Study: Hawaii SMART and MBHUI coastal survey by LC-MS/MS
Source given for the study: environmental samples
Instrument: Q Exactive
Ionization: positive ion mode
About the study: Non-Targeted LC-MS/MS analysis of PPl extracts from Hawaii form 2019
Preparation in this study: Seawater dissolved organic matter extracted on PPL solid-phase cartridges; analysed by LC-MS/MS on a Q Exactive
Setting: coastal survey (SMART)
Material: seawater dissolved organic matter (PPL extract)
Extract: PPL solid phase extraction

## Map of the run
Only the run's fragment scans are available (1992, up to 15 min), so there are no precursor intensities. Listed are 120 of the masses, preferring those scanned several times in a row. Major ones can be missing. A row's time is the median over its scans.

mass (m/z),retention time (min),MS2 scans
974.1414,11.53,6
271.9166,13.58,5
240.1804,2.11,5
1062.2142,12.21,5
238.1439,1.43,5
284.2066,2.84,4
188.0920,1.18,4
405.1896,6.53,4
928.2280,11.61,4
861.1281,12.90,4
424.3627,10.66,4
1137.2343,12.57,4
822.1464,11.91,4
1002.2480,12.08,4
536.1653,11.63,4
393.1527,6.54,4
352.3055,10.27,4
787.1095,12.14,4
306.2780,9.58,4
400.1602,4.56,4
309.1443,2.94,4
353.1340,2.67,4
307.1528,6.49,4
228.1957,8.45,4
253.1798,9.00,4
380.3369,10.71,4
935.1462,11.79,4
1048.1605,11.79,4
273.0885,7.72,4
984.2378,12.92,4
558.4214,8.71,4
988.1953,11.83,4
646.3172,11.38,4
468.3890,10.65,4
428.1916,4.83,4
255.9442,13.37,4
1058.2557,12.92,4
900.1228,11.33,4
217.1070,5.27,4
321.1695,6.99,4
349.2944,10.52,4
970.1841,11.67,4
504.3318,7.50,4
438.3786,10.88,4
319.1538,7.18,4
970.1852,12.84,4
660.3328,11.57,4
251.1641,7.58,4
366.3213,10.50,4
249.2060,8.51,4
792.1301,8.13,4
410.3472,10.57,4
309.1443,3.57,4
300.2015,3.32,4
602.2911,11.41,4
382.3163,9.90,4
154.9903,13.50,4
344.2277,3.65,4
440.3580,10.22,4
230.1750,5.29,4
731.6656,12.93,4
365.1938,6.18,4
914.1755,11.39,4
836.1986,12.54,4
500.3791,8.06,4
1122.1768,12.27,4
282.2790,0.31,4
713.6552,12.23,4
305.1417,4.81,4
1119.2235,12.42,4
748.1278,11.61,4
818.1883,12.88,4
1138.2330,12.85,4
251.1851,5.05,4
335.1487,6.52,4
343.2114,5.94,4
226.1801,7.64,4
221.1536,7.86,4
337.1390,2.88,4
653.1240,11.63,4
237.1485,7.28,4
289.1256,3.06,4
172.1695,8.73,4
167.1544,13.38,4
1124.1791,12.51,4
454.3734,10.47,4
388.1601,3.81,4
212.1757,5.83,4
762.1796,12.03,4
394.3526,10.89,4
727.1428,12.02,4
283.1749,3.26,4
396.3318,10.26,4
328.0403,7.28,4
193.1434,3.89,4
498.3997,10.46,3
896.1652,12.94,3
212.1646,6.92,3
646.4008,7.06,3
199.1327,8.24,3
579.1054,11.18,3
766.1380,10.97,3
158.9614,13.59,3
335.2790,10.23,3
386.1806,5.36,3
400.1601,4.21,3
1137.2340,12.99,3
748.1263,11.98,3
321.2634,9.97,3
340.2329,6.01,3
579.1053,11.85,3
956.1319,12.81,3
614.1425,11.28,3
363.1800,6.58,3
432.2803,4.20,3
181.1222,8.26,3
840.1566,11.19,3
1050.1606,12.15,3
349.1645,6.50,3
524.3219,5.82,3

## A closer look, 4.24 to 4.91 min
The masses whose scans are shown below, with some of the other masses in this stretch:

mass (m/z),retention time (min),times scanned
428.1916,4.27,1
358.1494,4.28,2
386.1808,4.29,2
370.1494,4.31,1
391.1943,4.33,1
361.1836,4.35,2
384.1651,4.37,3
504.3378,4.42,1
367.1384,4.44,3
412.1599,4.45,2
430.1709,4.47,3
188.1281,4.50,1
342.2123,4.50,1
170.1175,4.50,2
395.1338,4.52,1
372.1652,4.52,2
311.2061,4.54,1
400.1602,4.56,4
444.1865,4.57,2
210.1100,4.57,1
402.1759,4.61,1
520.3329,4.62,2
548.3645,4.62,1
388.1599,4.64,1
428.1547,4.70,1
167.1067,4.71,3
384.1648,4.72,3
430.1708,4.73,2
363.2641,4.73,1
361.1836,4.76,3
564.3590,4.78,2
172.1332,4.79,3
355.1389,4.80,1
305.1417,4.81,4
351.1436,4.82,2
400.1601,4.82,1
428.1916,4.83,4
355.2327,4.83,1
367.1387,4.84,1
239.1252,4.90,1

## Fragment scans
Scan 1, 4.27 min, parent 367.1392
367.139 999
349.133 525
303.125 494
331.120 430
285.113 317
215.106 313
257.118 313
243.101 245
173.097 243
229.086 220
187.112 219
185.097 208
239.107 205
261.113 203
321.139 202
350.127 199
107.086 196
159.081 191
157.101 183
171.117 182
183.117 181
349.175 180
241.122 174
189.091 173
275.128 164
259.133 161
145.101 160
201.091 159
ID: Likely formula C18H22O8 ([M+H]+, ion C18H23O8+).
Peak assignments:
- 367.139 C18H23O8+ (precursor)
- 331.120 C18H19O6+ (loss of 2 H2O)
- 285.113 C17H17O4+
- 275.128 C16H19O4+ (loss of C2H4O4)
- 261.113 C15H17O4+
- 259.133 C16H19O3+
- 257.118 C16H17O3+
- 241.122 C16H17O2+
- 239.107 C16H15O2+
- 229.086 C14H13O3+
- 201.091 C13H13O2+
- 189.091 C12H13O2+
- 187.112 C13H15O+
- 185.097 C13H13O+
- 183.117 C14H15+
- 173.097 C12H13O+
- 171.117 C13H15+
- 159.081 C11H11O+
- 157.101 C12H13+
- 145.101 C11H13+
- 107.086 C8H11+

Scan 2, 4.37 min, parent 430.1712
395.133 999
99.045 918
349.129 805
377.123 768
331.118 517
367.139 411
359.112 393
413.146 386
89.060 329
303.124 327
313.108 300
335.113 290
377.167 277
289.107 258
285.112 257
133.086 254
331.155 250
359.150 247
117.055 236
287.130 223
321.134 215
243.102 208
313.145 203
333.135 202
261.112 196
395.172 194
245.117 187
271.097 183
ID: Likely formula C19H24O10 ([M+NH4]+, ion C19H28NO10+).
Peak assignments:
- 413.146 C19H25O10+ (loss of NH3)
- 377.123 C19H21O8+ (loss of 2 H2O + NH3)
- 367.139 C18H23O8+ (loss of CH5NO2)
- 359.112 C19H19O7+
- 349.129 C18H21O7+
- 335.113 C17H19O7+
- 333.135 C18H21O6+
- 331.118 C18H19O6+
- 321.134 C17H21O6+
- 313.108 C18H17O5+
- 303.124 C17H19O5+
- 289.107 C16H17O5+
- 287.130 C17H19O4+
- 285.112 C17H17O4+
- 271.097 C16H15O4+
- 261.112 C15H17O4+
- 245.117 C15H17O3+
- 133.086 C6H13O3+
- 117.055 C5H9O3+
- 99.045 C5H7O2+
- 89.060 C4H9O2+

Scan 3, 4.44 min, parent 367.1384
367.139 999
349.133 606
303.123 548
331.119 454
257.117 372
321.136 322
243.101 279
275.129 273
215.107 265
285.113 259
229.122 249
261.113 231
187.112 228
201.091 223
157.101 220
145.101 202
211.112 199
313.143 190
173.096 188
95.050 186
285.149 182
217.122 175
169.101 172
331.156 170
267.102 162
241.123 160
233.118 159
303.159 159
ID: Likely formula C18H22O8 ([M+H]+, ion C18H23O8+).
Peak assignments:
- 367.139 C18H23O8+ (precursor)
- 331.119 C18H19O6+ (loss of 2 H2O)
- 303.123 C17H19O5+ (loss of CH2O2 + H2O)
- 285.113 C17H17O4+
- 275.129 C16H19O4+ (loss of C2H4O4)
- 267.102 C17H15O3+
- 261.113 C15H17O4+
- 257.117 C16H17O3+
- 241.123 C16H17O2+
- 233.118 C14H17O3+
- 229.122 C15H17O2+
- 217.122 C14H17O2+
- 215.107 C14H15O2+
- 211.112 C15H15O+
- 201.091 C13H13O2+
- 187.112 C13H15O+
- 173.096 C12H13O+
- 169.101 C13H13+
- 157.101 C12H13+
- 145.101 C11H13+
- 95.050 C6H7O+

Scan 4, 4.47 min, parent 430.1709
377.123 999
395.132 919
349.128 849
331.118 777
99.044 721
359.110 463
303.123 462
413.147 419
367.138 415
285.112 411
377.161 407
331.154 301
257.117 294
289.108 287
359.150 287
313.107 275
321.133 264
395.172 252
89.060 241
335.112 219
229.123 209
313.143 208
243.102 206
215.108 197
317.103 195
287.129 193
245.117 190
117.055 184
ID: Likely formula C19H24O10 ([M+NH4]+, ion C19H28NO10+).
Peak assignments:
- 413.147 C19H25O10+ (loss of NH3)
- 349.128 C18H21O7+
- 331.118 C18H19O6+
- 317.103 C17H17O6+
- 313.107 C18H17O5+
- 303.123 C17H19O5+
- 289.108 C16H17O5+
- 287.129 C17H19O4+
- 285.112 C17H17O4+
- 245.117 C15H17O3+
- 229.123 C15H17O2+
- 215.108 C14H15O2+
- 117.055 C5H9O3+
- 99.044 C5H7O2+
- 89.060 C4H9O2+

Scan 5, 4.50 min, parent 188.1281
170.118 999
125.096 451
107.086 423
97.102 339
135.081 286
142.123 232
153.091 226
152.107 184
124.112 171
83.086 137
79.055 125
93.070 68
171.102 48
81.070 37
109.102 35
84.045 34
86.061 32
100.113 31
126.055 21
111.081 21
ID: Tentatively 9-amino-9-oxononanoic acid, NC(=O)CCCCCCCC(=O)O (C9H17NO3, [M+H]+). Likely class: Fatty Acyls.
Peak assignments:
- 171.102 C9H15O3+ (loss of NH3)
- 170.118 C9H16NO2+ (loss of H2O)
- 153.091 C9H13O2+ (loss of H2O + NH3)
- 152.107 C9H14NO+ (loss of 2 H2O)
- 142.123 C8H16NO+ (loss of CH2O2)
- 135.081 C9H11O+ (loss of 2 H2O + NH3)
- 125.096 C8H13O+ (loss of CH5NO2)
- 124.112 C8H14N+ (loss of CH2O2 + H2O)
- 107.086 C8H11+
- 97.102 C7H13+ (loss of C2H5NO3)
- 93.070 C7H9+
- 83.086 C6H11+
- 79.055 C6H7+
Candidates for C9H17NO3 [M+H]+, with the chance of each:
- 9-amino-9-oxononanoic acid, NC(=O)CCCCCCCC(=O)O 0.53
- 8-amino-7-oxononanoic acid, CC(N)C(=O)CCCCCC(=O)O 0.07
- 8-amino-2-methyl-8-oxooctanoic acid, CC(CCCCCC(N)=O)C(=O)O 0.05
- none of these 0.35

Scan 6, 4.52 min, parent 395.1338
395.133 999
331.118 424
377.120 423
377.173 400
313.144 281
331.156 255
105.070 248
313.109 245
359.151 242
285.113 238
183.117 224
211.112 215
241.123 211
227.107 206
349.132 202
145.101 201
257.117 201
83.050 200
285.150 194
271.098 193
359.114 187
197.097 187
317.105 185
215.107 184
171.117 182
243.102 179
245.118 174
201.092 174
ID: Comes out with scan 2, and together they fit one molecule, C19H24O10, as [M+NH4]+ there and [M+H-H2O]+ here. The ion is then C19H23O9+.
Peak assignments:
- 395.133 C19H23O9+ (precursor)
- 359.114 C19H19O7+ (loss of 2 H2O)
- 331.118 C18H19O6+ (loss of CH2O2 + H2O)
- 313.109 C18H17O5+
- 285.113 C17H17O4+
- 271.098 C16H15O4+
- 257.117 C16H17O3+
- 245.118 C15H17O3+
- 243.102 C15H15O3+
- 241.123 C16H17O2+
- 227.107 C15H15O2+
- 215.107 C14H15O2+
- 211.112 C15H15O+
- 201.092 C13H13O2+
- 197.097 C14H13O+
- 183.117 C14H15+
- 171.117 C13H15+
- 145.101 C11H13+
- 105.070 C8H9+
- 83.050 C5H7O+

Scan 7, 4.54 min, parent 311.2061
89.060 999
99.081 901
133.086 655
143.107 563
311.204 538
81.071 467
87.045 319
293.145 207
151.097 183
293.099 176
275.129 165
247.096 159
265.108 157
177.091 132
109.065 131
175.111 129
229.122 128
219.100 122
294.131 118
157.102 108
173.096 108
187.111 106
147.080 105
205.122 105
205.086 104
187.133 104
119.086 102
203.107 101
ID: Tentative formulas, best first: C14H31O7+, score 0.88. If right, neutral C14H30O7, [M+H]+. Under C14H31O7+: peaks explained: 157.102 C12H13+, 151.097 C6H15O4+, 147.080 C10H11O+, 143.107 C8H15O2+, 133.086 C6H13O3+, 119.086 C9H11+, 109.065 C7H9O+, 99.081 C6H11O+, 89.060 C4H9O2+, 87.045 C4H7O2+, 81.071 C6H9+.

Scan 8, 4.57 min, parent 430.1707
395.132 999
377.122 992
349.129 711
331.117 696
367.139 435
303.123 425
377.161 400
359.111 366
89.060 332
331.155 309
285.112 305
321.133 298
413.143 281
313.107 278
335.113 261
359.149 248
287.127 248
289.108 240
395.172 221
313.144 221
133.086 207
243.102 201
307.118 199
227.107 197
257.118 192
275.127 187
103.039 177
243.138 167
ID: Likely formula C19H24O10 ([M+NH4]+, ion C19H28NO10+).
Peak assignments:
- 367.139 C18H23O8+ (loss of CH5NO2)
- 349.129 C18H21O7+
- 335.113 C17H19O7+
- 331.117 C18H19O6+
- 321.133 C17H21O6+
- 313.107 C18H17O5+
- 307.118 C16H19O6+
- 303.123 C17H19O5+
- 289.108 C16H17O5+
- 285.112 C17H17O4+
- 257.118 C16H17O3+
- 243.138 C16H19O2+
- 227.107 C15H15O2+
- 133.086 C6H13O3+
- 103.039 C4H7O3+
- 89.060 C4H9O2+

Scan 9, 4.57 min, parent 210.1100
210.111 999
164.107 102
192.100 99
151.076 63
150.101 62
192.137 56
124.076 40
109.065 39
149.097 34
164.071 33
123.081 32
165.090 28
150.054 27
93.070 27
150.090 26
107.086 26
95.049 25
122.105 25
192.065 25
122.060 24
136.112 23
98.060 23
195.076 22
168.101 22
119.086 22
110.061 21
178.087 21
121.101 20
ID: Elutes with scan 5, and the two masses fit one molecule, C9H17NO3, as [M+H]+ there and [M+Na]+ here. The ion is then C9H17NNaO3+.
Peak assignments:
- 210.111 C9H17NNaO3+ (precursor)
- 192.100 C9H15NNaO2+ (loss of H2O)
- 151.076 C9H11O2+
- 150.090 C7H13NNaO+ (loss of C2H4O2)
- 136.112 C9H14N+
- 124.076 C7H10NO+
- 123.081 C8H11O+
- 122.060 C7H8NO+
- 121.101 C9H13+
- 119.086 C9H11+
- 110.061 C6H8NO+
- 109.065 C7H9O+
- 107.086 C8H11+
- 98.060 C5H8NO+
- 95.049 C6H7O+
- 93.070 C7H9+

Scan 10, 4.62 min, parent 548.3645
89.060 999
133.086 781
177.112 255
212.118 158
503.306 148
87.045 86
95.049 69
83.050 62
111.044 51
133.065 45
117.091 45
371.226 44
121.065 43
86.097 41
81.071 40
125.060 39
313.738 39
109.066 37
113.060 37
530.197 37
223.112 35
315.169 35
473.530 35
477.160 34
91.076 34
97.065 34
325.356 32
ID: Likely formula C24H50O12 ([M+NH4]+, ion C24H54NO12+). Likely class: Organooxygen compounds.
Peak assignments:
- 503.306 C22H47O12+ (loss of C2H7N)
- 177.112 C8H17O4+
- 133.086 C6H13O3+
- 133.065 C9H9O+
- 121.065 C8H9O+
- 117.091 C6H13O2+
- 111.044 C6H7O2+
- 95.049 C6H7O+
- 89.060 C4H9O2+
- 87.045 C4H7O2+
- 83.050 C5H7O+
Candidates for C24H50O12 [M+NH4]+, with the chance of each:
- CCOCCOCCOCCOCCOCCOCCOCCOCCOCCOCCOCCO (in silico) 0.13
- none of these 0.87

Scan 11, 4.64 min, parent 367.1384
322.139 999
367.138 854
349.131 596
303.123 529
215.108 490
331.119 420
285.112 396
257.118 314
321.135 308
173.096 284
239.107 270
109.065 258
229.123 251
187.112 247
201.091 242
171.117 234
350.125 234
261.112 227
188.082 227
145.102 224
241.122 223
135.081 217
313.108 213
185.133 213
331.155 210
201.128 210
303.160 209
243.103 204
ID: Likely formula C18H22O8 ([M+H]+, ion C18H23O8+).
Peak assignments:
- 367.138 C18H23O8+ (precursor)
- 331.119 C18H19O6+ (loss of 2 H2O)
- 321.135 C17H21O6+ (loss of CH2O2)
- 313.108 C18H17O5+ (loss of 3 H2O)
- 303.123 C17H19O5+ (loss of CH2O2 + H2O)
- 285.112 C17H17O4+
- 261.112 C15H17O4+
- 257.118 C16H17O3+
- 243.103 C15H15O3+
- 241.122 C16H17O2+
- 239.107 C16H15O2+
- 229.123 C15H17O2+
- 215.108 C14H15O2+
- 201.128 C14H17O+
- 201.091 C13H13O2+
- 187.112 C13H15O+
- 185.133 C14H17+
- 173.096 C12H13O+
- 171.117 C13H15+
- 145.102 C11H13+
- 135.081 C9H11O+
- 109.065 C7H9O+

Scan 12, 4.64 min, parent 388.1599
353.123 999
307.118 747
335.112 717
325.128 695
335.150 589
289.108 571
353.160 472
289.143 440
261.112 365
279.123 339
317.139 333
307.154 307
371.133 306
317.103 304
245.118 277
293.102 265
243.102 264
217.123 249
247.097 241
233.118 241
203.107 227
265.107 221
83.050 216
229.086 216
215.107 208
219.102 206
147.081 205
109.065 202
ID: Likely formula C17H22O9 ([M+NH4]+, ion C17H26NO9+). Likely class: Prenol lipids.
Peak assignments:
- 335.112 C17H19O7+ (loss of 2 H2O + NH3)
- 325.128 C16H21O7+ (loss of CH5NO2)
- 317.103 C17H17O6+
- 307.118 C16H19O6+
- 293.102 C15H17O6+
- 289.108 C16H17O5+
- 279.123 C15H19O5+
- 265.107 C14H17O5+
- 261.112 C15H17O4+
- 247.097 C14H15O4+
- 245.118 C15H17O3+
- 243.102 C15H15O3+
- 233.118 C14H17O3+
- 229.086 C14H13O3+
- 219.102 C13H15O3+
- 217.123 C14H17O2+
- 215.107 C14H15O2+
- 203.107 C13H15O2+
- 147.081 C10H11O+
- 109.065 C7H9O+
- 83.050 C5H7O+

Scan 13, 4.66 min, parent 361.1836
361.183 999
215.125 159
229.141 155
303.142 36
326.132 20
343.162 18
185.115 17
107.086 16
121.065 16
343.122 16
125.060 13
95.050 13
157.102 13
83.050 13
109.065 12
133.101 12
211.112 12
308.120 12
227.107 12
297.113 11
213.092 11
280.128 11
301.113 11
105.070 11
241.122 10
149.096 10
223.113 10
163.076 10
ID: Tentative composition C15H30NaO8+.
Peak assignments:
- 361.183 C15H30NaO8+ (precursor)
- 303.142 C12H24NaO7+ (loss of C3H6O)
- 229.141 C10H22NaO4+
- 215.125 C9H20NaO4+
- 185.115 C8H18NaO3+
- 163.076 C10H11O2+
- 157.102 C12H13+
- 149.096 C10H13O+
- 133.101 C10H13+
- 125.060 C7H9O2+
- 121.065 C8H9O+
- 109.065 C7H9O+
- 107.086 C8H11+
- 105.070 C8H9+
- 95.050 C6H7O+
- 83.050 C5H7O+

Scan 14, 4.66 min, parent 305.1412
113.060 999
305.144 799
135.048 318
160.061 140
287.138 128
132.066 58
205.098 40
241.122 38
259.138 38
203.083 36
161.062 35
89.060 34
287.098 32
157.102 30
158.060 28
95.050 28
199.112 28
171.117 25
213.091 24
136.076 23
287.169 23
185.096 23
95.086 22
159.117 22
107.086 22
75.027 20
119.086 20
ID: Tentative composition C14H25O5S+.
Peak assignments:
- 305.144 C14H25O5S+ (precursor)
- 135.048 C5H11O2S+
- 113.060 C6H9O2+

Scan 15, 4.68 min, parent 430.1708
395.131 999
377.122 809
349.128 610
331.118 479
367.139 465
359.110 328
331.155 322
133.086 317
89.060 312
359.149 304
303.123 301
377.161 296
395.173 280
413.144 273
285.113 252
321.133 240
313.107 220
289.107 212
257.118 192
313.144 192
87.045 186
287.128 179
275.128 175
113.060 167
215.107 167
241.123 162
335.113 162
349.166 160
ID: Likely formula C19H24O10 ([M+NH4]+, ion C19H28NO10+).
Peak assignments:
- 413.144 C19H25O10+ (loss of NH3)
- 367.139 C18H23O8+ (loss of CH5NO2)
- 349.128 C18H21O7+
- 335.113 C17H19O7+
- 331.118 C18H19O6+
- 321.133 C17H21O6+
- 313.107 C18H17O5+
- 303.123 C17H19O5+
- 289.107 C16H17O5+
- 287.128 C17H19O4+
- 285.113 C17H17O4+
- 275.128 C16H19O4+
- 257.118 C16H17O3+
- 241.123 C16H17O2+
- 215.107 C14H15O2+
- 133.086 C6H13O3+
- 113.060 C6H9O2+
- 89.060 C4H9O2+
- 87.045 C4H7O2+

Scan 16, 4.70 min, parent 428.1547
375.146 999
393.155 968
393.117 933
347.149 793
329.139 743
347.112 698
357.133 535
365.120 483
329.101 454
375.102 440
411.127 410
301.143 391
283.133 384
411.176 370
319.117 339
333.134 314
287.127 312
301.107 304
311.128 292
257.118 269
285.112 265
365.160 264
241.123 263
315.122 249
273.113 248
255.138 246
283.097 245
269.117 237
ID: Likely formula C19H22O10 ([M+NH4]+, ion C19H26NO10+).

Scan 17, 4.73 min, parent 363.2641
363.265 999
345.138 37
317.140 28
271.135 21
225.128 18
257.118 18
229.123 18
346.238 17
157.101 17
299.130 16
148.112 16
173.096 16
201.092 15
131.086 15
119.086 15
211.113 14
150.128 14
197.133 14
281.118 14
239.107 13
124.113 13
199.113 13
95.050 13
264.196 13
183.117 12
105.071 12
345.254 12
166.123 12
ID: Tentative composition C21H35N2O3+.
Peak assignments:
- 363.265 C21H35N2O3+ (precursor)
- 346.238 C21H32NO3+ (loss of NH3)
- 345.254 C21H33N2O2+ (loss of H2O)
- 264.196 C16H26NO2+ (loss of C5H9NO)
- 199.113 C14H15O+
- 197.133 C15H17+
- 183.117 C14H15+
- 173.096 C12H13O+
- 166.123 C10H16NO+
- 157.101 C12H13+
- 150.128 C10H16N+
- 148.112 C10H14N+
- 131.086 C10H11+
- 124.113 C8H14N+
- 119.086 C9H11+
- 105.071 C8H9+
- 95.050 C6H7O+

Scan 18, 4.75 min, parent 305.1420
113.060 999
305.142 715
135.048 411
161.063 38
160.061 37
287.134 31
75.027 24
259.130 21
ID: Tentative composition C14H25O5S+.
Peak assignments:
- 305.142 C14H25O5S+ (precursor)
- 135.048 C5H11O2S+
- 113.060 C6H9O2+

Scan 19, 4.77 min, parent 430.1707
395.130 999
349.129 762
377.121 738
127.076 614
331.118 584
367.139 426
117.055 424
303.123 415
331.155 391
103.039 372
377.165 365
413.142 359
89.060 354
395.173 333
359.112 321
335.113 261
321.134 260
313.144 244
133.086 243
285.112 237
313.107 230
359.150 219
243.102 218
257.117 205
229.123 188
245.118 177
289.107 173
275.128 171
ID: Likely formula C19H24O10 ([M+NH4]+, ion C19H28NO10+).
Peak assignments:
- 367.139 C18H23O8+ (loss of CH5NO2)
- 359.112 C19H19O7+
- 349.129 C18H21O7+
- 335.113 C17H19O7+
- 331.118 C18H19O6+
- 321.134 C17H21O6+
- 313.107 C18H17O5+
- 303.123 C17H19O5+
- 289.107 C16H17O5+
- 285.112 C17H17O4+
- 275.128 C16H19O4+
- 245.118 C15H17O3+
- 229.123 C15H17O2+
- 133.086 C6H13O3+
- 127.076 C7H11O2+
- 117.055 C5H9O3+
- 103.039 C4H7O3+
- 89.060 C4H9O2+

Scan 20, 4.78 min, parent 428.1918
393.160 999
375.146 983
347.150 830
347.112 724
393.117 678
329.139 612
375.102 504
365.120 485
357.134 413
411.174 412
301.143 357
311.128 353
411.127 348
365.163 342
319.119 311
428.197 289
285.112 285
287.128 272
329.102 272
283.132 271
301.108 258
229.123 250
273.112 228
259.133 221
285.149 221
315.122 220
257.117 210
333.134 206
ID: Likely formula C20H26O9 ([M+NH4]+, ion C20H30NO9+).
Peak assignments:
- 428.197 C20H30NO9+ (precursor)
- 375.146 C20H23O7+ (loss of 2 H2O + NH3)
- 357.134 C20H21O6+
- 347.150 C19H23O6+
- 333.134 C18H21O6+
- 329.139 C19H21O5+
- 329.102 C18H17O6+
- 319.119 C17H19O6+
- 315.122 C18H19O5+
- 311.128 C19H19O4+
- 301.143 C18H21O4+
- 301.108 C17H17O5+
- 287.128 C17H19O4+
- 285.149 C18H21O3+
- 285.112 C17H17O4+
- 259.133 C16H19O3+
- 229.123 C15H17O2+

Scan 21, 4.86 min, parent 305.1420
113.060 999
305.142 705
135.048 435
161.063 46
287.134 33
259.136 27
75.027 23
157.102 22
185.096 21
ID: Tentative composition C14H25O5S+.
Peak assignments:
- 305.142 C14H25O5S+ (precursor)
- 161.063 C7H13O2S+
- 135.048 C5H11O2S+
- 113.060 C6H9O2+

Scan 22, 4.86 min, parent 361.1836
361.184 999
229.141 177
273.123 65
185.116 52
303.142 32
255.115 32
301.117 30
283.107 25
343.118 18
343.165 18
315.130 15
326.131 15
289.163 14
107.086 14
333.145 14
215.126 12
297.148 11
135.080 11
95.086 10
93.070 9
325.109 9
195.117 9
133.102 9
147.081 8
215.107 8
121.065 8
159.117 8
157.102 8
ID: Tentative composition C15H30NaO8+.
Peak assignments:
- 361.184 C15H30NaO8+ (precursor)
- 303.142 C12H24NaO7+ (loss of C3H6O)
- 289.163 C12H26NaO6+ (loss of C3H4O2)
- 229.141 C10H22NaO4+
- 215.126 C9H20NaO4+
- 195.117 C15H15+
- 185.116 C8H18NaO3+
- 159.117 C12H15+
- 157.102 C12H13+
- 147.081 C10H11O+
- 135.080 C9H11O+
- 133.102 C10H13+
- 121.065 C8H9O+
- 107.086 C8H11+
- 95.086 C7H11+
- 93.070 C7H9+

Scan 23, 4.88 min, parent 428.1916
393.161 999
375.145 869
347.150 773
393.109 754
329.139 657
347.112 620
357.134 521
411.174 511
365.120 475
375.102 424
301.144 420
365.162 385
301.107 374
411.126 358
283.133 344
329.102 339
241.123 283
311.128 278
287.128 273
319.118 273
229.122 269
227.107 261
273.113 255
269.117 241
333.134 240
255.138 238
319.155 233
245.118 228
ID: Likely formula C20H26O9 ([M+NH4]+, ion C20H30NO9+).
Peak assignments:
- 375.145 C20H23O7+ (loss of 2 H2O + NH3)
- 357.134 C20H21O6+
- 347.150 C19H23O6+
- 347.112 C18H19O7+
- 333.134 C18H21O6+
- 329.139 C19H21O5+
- 329.102 C18H17O6+
- 319.155 C18H23O5+
- 319.118 C17H19O6+
- 311.128 C19H19O4+
- 301.144 C18H21O4+
- 301.107 C17H17O5+
- 287.128 C17H19O4+
- 283.133 C18H19O3+
- 269.117 C17H17O3+
- 255.138 C17H19O2+
- 245.118 C15H17O3+
- 229.122 C15H17O2+
- 227.107 C15H15O2+

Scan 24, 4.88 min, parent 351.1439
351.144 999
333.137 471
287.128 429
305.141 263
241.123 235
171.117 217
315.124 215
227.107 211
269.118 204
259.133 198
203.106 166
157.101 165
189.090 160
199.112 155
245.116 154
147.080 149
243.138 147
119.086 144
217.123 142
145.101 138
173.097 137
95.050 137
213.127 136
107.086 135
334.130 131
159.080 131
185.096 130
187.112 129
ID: Likely formula C18H22O7 ([M+H]+, ion C18H23O7+).
Peak assignments:
- 351.144 C18H23O7+ (precursor)
- 315.124 C18H19O5+ (loss of 2 H2O)
- 287.128 C17H19O4+ (loss of CH2O2 + H2O)
- 269.118 C17H17O3+
- 243.138 C16H19O2+
- 241.123 C16H17O2+
- 227.107 C15H15O2+
- 217.123 C14H17O2+
- 213.127 C15H17O+
- 203.106 C13H15O2+
- 199.112 C14H15O+
- 187.112 C13H15O+
- 185.096 C13H13O+
- 173.097 C12H13O+
- 171.117 C13H15+
- 159.080 C11H11O+
- 157.101 C12H13+
- 147.080 C10H11O+
- 145.101 C11H13+
- 119.086 C9H11+
- 107.086 C8H11+
- 95.050 C6H7O+

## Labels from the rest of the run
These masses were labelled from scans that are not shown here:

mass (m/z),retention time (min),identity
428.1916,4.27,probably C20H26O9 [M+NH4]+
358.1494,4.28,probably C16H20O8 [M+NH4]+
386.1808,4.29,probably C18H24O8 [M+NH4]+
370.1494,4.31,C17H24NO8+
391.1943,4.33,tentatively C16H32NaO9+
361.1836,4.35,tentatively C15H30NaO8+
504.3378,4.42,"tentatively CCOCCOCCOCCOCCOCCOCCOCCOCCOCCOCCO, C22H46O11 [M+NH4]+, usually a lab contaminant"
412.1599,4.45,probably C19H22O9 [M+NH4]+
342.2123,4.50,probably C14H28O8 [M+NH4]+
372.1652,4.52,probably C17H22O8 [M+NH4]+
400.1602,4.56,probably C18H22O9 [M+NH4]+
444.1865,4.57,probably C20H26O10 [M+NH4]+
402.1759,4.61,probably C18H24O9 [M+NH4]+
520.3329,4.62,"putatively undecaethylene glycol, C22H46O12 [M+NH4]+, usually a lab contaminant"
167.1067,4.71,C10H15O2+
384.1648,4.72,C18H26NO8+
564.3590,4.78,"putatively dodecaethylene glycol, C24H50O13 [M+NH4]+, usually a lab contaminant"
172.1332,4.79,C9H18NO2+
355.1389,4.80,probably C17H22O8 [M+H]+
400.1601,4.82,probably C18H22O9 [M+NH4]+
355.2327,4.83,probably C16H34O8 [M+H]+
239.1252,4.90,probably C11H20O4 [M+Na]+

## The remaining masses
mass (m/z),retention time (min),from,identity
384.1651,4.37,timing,probably [M+NH4]+ of the molecule that gives 367.1384 (C18H22O8)
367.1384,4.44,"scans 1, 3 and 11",probably C18H22O8 [M+H]+
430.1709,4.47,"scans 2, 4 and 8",probably C19H24O10 [M+NH4]+
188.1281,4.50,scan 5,"tentatively 9-amino-9-oxononanoic acid, C9H17NO3 [M+H]+"
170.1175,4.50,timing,probably [M+H-H2O]+ of the molecule that gives 188.1281 (tentatively 9-amino-9-oxononanoic acid)
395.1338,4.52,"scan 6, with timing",probably [M+H-H2O]+ of the molecule that gives 430.1709 (C19H24O10)
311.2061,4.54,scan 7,unknown
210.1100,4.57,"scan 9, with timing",probably [M+Na]+ of the molecule that gives 188.1281 (tentatively 9-amino-9-oxononanoic acid)
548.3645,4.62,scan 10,"probably C24H50O12 [M+NH4]+, in a PEG-type series, so probably a contaminant"
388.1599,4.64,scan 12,probably C17H22O9 [M+NH4]+
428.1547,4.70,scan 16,probably C19H22O10 [M+NH4]+
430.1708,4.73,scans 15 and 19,probably C19H24O10 [M+NH4]+
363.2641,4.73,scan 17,tentatively C21H35N2O3+
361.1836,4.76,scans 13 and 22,tentatively C15H30NaO8+
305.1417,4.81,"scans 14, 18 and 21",tentatively C14H25O5S+
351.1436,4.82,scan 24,probably C18H22O7 [M+H]+
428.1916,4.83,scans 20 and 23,probably C20H26O9 [M+NH4]+
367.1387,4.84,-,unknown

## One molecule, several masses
- At 4.44 min, 2 masses probably come from one molecule, C18H22O8: 367.1384 [M+H]+ and 384.1651 [M+NH4]+.
- At 4.47 min, 2 masses probably come from one molecule, C19H24O10: 430.1709 [M+NH4]+ and 395.1338 [M+H-H2O]+.
- At 4.50 min, 3 masses probably come from one molecule, tentatively 9-amino-9-oxononanoic acid (C9H17NO3): 188.1281 [M+H]+, 210.1100 [M+Na]+ and 170.1175 [M+H-H2O]+.